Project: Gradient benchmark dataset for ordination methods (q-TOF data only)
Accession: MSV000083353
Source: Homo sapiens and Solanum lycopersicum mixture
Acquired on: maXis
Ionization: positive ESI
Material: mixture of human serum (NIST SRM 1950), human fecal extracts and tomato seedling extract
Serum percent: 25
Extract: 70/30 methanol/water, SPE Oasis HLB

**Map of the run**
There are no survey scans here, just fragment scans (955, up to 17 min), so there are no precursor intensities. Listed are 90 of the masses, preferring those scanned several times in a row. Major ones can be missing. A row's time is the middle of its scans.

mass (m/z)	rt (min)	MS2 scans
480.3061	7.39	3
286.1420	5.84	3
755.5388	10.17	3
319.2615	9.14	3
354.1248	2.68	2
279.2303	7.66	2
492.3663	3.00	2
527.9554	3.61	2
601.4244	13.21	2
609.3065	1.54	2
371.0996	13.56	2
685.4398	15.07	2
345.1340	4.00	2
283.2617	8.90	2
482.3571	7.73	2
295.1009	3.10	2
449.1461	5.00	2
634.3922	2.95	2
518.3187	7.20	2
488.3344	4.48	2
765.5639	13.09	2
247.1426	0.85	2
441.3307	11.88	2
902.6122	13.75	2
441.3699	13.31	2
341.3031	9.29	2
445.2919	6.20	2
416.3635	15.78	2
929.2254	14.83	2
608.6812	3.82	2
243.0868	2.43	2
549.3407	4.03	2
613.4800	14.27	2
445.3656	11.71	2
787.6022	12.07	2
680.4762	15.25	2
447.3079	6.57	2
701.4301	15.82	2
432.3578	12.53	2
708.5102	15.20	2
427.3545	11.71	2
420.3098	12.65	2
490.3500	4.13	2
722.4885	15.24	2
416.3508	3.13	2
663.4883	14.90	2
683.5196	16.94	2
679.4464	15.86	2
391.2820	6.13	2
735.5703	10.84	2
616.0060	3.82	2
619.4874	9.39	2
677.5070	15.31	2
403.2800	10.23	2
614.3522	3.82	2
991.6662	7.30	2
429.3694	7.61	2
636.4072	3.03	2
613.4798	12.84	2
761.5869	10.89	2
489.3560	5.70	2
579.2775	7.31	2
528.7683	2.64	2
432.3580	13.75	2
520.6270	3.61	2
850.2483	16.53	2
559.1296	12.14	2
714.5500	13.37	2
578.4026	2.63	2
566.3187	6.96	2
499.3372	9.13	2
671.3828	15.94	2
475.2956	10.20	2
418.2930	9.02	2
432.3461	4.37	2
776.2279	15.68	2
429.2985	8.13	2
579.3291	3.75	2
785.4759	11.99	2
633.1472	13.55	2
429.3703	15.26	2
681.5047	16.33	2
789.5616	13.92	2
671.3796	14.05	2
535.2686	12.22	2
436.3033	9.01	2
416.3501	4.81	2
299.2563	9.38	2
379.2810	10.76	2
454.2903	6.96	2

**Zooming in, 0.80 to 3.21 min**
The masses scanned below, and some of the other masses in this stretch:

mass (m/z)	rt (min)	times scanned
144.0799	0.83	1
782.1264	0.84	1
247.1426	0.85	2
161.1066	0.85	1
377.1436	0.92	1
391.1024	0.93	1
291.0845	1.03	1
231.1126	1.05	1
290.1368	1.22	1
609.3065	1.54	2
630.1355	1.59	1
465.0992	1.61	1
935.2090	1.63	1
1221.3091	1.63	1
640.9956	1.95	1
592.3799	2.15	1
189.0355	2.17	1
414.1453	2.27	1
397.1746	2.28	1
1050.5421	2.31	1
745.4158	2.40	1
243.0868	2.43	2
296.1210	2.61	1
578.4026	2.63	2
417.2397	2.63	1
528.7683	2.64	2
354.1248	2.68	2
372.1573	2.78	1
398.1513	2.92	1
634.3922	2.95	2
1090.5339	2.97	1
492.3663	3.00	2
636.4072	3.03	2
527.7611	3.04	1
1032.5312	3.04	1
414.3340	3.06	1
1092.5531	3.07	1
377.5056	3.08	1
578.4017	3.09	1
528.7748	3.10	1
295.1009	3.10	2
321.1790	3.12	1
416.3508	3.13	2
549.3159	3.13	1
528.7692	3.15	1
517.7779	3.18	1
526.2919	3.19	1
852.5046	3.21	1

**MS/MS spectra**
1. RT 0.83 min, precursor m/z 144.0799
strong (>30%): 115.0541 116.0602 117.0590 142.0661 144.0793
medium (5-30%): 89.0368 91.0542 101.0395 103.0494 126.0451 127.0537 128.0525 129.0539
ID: Composition C10H10N+; not identified further. A better scan would help confirm this.

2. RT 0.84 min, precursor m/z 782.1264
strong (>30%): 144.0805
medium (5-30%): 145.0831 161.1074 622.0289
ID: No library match. Formula: undetermined. Fragments with one fitting formula: 161.1074 C10H13N2+, 144.0805 C10H10N+.

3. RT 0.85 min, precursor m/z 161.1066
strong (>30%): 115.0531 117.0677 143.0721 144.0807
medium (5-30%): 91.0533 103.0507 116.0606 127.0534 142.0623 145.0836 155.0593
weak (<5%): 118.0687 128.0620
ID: [M+H]+ of C10H12N2, probably Tryptamine, NCCc1c[nH]c2ccccc12. Confidence 0.83. Class: Indoles and derivatives.
Fragment ions: 91.0533 = C7H7+ (loss of C3H6N2); 115.0531 = C9H7+ (loss of CH6N2); 143.0721 = C10H9N+•; 144.0807 = C10H10N+ (loss of NH3)
Structure candidates for C10H12N2 [M+H]+, most likely first: Tryptamine, NCCc1c[nH]c2ccccc12 83%; something else 17%

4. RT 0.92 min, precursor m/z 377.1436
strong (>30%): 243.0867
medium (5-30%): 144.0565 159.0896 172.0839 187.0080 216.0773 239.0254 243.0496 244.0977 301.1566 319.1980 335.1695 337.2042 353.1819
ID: Tentatively Riboflavin, Cc1cc2nc3c(=O)[nH]c(=O)nc-3n(CC(O)C(O)C(O)CO)c2cc1C (C17H20N4O6, [M+H]+). A better scan would help confirm this. Confidence 0.54.
Fragment ions: 216.0773 = C11H10N3O2+
Structure candidates for C17H20N4O6 [M+H]+, most likely first: Riboflavin, Cc1cc2nc3c(=O)[nH]c(=O)nc-3n(CC(O)C(O)C(O)CO)c2cc1C 54%; Cc1ccc2c(nc3c(=O)[nH]c(=O)nc-3n2CC(O)C(O)C(O)CO)c1C 7%; something else 39%

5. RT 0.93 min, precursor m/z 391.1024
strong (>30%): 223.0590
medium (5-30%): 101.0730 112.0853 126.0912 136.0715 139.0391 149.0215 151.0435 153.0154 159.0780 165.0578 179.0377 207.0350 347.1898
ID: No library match. Formula: undetermined. Fragments with one fitting formula: 139.0391 C7H7O3+, 126.0912 C7H12NO+.

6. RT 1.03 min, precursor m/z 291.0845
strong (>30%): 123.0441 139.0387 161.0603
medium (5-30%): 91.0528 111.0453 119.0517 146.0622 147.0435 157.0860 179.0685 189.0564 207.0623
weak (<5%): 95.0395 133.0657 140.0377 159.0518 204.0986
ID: Best ion formula, uncertain: C15H15O6+. The call may need more than this one scan. Confidence 0.79.
Fragment ions: 123.0441 = C7H7O2+; 139.0387 = C7H7O3+; 147.0435 = C9H7O2+; 161.0603 = C10H9O2+

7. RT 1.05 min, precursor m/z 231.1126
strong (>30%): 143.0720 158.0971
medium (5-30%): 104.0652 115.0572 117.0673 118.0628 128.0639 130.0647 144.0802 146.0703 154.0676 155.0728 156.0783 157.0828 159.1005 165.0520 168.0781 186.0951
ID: [M+H]+ of C13H14N2O2, probably Tetrahydroharman-3-carboxylic acid, CC1NC(C(=O)O)Cc2c1[nH]c1ccccc21. Confidence 0.84. Class: Harmala alkaloids.
Fragment ions: 130.0647 = C9H8N+ indolylmethyl (quinolinium); 143.0720 = C10H9N+•; 144.0802 = C10H10N+ (loss of C3H5NO2); 158.0971 = C11H12N+ (loss of C2H3NO2)
Structure candidates for C13H14N2O2 [M+H]+, most likely first: Tetrahydroharman-3-carboxylic acid, CC1NC(C(=O)O)Cc2c1[nH]c1ccccc21 84%; something else 16%

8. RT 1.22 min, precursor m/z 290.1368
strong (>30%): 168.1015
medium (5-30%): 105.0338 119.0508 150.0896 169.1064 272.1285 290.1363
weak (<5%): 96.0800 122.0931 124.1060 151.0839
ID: [M+H]+ of C16H19NO4, probably Benzoylecgonine, CN1C2CCC1C(C(=O)O)C(OC(=O)c1ccccc1)C2. Confidence 0.89.
Fragment ions: 96.0800 = C6H10N+; 105.0338 = C7H5O+ benzoyl; 168.1015 = C9H14NO2+; 272.1285 = C16H18NO3+ (loss of H2O); 290.1363 = C16H20NO4+ precursor
Structure candidates for C16H19NO4 [M+H]+, most likely first: Benzoylecgonine, CN1C2CCC1C(C(=O)O)C(OC(=O)c1ccccc1)C2 89%; something else 11%

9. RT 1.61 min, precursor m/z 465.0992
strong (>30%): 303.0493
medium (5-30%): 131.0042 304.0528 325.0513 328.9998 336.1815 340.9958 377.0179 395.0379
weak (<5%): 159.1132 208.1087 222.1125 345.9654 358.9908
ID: Composition C21H21O12+; not identified further. Confidence 0.92. Class: Flavonoids. A better scan would help confirm this.
Fragment ions: 303.0493 = C15H11O7+; 395.0379 = C20H11O9+

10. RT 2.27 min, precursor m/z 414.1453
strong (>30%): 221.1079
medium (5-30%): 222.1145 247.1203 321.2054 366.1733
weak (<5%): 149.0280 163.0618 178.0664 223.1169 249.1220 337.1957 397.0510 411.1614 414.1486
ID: Ion C21H24N3O4S+, likely [M+H]+ of C21H23N3O4S; structure open.

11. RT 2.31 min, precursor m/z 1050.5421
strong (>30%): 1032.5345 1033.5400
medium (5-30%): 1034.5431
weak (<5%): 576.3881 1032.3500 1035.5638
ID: Best ion formula, uncertain: C50H84NO22+. This ion alone may not settle the call. Confidence 0.68.
Fragment ions: 1032.5345 = C50H82NO21+ (loss of H2O)

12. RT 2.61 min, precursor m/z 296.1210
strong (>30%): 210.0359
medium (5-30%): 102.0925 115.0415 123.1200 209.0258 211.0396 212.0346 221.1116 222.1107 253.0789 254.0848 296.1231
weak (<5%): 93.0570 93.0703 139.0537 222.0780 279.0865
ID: Composition C17H18N3S+; not identified further.

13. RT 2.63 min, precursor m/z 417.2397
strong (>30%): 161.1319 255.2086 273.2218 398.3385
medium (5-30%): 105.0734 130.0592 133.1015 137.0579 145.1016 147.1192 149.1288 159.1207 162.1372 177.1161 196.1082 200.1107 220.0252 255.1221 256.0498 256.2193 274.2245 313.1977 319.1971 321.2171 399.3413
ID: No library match. Formula: undetermined. Fragments with one fitting formula: 161.1319 C12H17+, 149.1288 C6H17N2O2+, 145.1016 C11H13+, 133.1015 C10H13+.

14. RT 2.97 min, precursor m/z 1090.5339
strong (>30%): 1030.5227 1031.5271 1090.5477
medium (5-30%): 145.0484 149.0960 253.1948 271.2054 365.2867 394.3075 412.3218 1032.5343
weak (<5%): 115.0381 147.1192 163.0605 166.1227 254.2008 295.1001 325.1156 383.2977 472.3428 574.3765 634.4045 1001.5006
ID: Ion C52H84NO23+, likely [M+H]+ of C52H83NO23; structure open. Confidence 0.82.
Fragment ions: 145.0484 = C6H9O4+; 149.0960 = C10H13O+; 163.0605 = C6H11O5+; 166.1227 = C10H16NO+; 253.1948 = C19H25+; 271.2054 = C19H27O+; 412.3218 = C27H42NO2+; 472.3428 = C29H46NO4+; 1030.5227 = C50H80NO21+ (loss of C2H4O2); 1032.5343 = C50H82NO21+ (loss of C2H2O2); 1090.5477 = C52H84NO23+ precursor
Structure candidates for C52H83NO23 [M+H]+, most likely first: CC(=O)OC1CC(C)CNC12OC1CC3C4CC=C5CC(OC6OC(CO)C(OC7OC(CO)C(O)C(OC8OCC(O)C(O)C8O)C7OC7OC(CO)C(O)C(O)C7O)C(O)C6O)CCC5(C)C4CCC3(C)C1C2C (in silico) 20%; something else 80%

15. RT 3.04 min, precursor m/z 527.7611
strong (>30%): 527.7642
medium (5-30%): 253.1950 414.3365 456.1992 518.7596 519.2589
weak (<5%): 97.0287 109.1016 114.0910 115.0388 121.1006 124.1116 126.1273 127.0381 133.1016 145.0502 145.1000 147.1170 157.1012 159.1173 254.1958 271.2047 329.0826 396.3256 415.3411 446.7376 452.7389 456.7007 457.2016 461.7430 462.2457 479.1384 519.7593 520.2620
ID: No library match. Formula: undetermined. Fragments with one fitting formula: 157.1012 C12H13+, 147.1170 C11H15+, 133.1016 C10H13+, 126.1273 C8H16N+, 124.1116 C8H14N+, 121.1006 C9H13+, 115.0388 C5H7O3+, 114.0910 C6H12NO+, 109.1016 C8H13+, 97.0287 C5H5O2+.

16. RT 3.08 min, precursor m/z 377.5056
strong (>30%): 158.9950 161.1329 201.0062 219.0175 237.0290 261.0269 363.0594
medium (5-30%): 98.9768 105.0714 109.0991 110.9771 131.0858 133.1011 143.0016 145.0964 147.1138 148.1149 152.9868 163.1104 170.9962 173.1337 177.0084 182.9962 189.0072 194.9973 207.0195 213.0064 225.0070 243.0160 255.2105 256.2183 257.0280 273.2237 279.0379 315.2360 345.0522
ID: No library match. Formula: undetermined. Fragments with one fitting formula: 161.1329 C12H17+, 145.0964 C6H13N2O2+, 133.1011 C10H13+, 131.0858 C10H11+.

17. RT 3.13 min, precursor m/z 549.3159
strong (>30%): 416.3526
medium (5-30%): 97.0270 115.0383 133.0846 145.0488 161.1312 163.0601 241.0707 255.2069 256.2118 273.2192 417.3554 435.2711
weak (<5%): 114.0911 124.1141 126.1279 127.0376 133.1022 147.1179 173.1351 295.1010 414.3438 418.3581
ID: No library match. Formula: undetermined. Fragments with one fitting formula: 163.0601 C6H11O5+, 115.0383 C5H7O3+.

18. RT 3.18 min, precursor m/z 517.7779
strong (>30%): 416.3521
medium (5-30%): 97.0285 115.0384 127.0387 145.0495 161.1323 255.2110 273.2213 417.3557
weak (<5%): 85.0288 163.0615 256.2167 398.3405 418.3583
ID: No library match. Formula: undetermined. Fragments with one fitting formula: 161.1323 C12H17+, 145.0495 C6H9O4+, 127.0387 C6H7O3+, 115.0384 C5H7O3+, 97.0285 C5H5O2+.

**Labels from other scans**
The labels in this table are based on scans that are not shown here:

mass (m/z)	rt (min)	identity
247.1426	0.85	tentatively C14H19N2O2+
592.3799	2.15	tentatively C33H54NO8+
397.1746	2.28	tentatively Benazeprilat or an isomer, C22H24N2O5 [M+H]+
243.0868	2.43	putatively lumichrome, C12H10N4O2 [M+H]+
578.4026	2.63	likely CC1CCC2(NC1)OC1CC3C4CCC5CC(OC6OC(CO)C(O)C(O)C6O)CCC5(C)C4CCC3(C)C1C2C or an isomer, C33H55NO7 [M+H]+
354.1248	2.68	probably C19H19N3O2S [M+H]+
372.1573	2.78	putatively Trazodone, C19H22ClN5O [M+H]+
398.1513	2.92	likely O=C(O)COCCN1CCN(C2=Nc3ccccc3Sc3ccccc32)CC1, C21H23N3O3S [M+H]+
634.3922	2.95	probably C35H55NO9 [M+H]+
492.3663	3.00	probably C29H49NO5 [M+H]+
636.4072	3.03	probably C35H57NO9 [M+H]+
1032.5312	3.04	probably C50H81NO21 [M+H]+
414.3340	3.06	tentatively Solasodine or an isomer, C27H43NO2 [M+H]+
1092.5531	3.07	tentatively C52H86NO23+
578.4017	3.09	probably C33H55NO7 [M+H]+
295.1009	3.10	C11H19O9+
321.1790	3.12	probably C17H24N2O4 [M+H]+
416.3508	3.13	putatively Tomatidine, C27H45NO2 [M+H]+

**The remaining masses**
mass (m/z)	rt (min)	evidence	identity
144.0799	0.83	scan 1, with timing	probably [M+H-NH3]+ of the molecule that gives 161.1066 (likely Tryptamine)
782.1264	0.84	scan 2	unknown
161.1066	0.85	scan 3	likely Tryptamine, C10H12N2 [M+H]+
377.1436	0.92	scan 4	tentatively Riboflavin, C17H20N4O6 [M+H]+
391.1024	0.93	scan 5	unknown
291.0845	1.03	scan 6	tentatively C15H15O6+
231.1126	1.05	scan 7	likely Tetrahydroharman-3-carboxylic acid, C13H14N2O2 [M+H]+
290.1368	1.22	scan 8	likely Benzoylecgonine, C16H19NO4 [M+H]+
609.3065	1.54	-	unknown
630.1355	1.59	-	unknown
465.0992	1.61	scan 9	probably C21H21O12+
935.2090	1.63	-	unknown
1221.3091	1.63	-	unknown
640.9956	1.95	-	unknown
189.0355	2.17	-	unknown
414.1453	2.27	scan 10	probably C21H23N3O4S [M+H]+
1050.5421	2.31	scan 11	tentatively C50H84NO22+
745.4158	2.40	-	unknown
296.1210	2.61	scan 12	probably C17H18N3S+
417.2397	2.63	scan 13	unknown
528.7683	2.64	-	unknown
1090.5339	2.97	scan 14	probably C52H83NO23 [M+H]+
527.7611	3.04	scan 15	unknown
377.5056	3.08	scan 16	unknown
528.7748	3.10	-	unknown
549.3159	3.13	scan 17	unknown
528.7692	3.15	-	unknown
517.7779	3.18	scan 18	unknown
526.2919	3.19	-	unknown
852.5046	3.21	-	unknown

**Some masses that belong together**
- At 0.85 min, 2 masses probably come from one molecule, likely Tryptamine (C10H12N2): 161.1066 [M+H]+ and 144.0799 [M+H-NH3]+.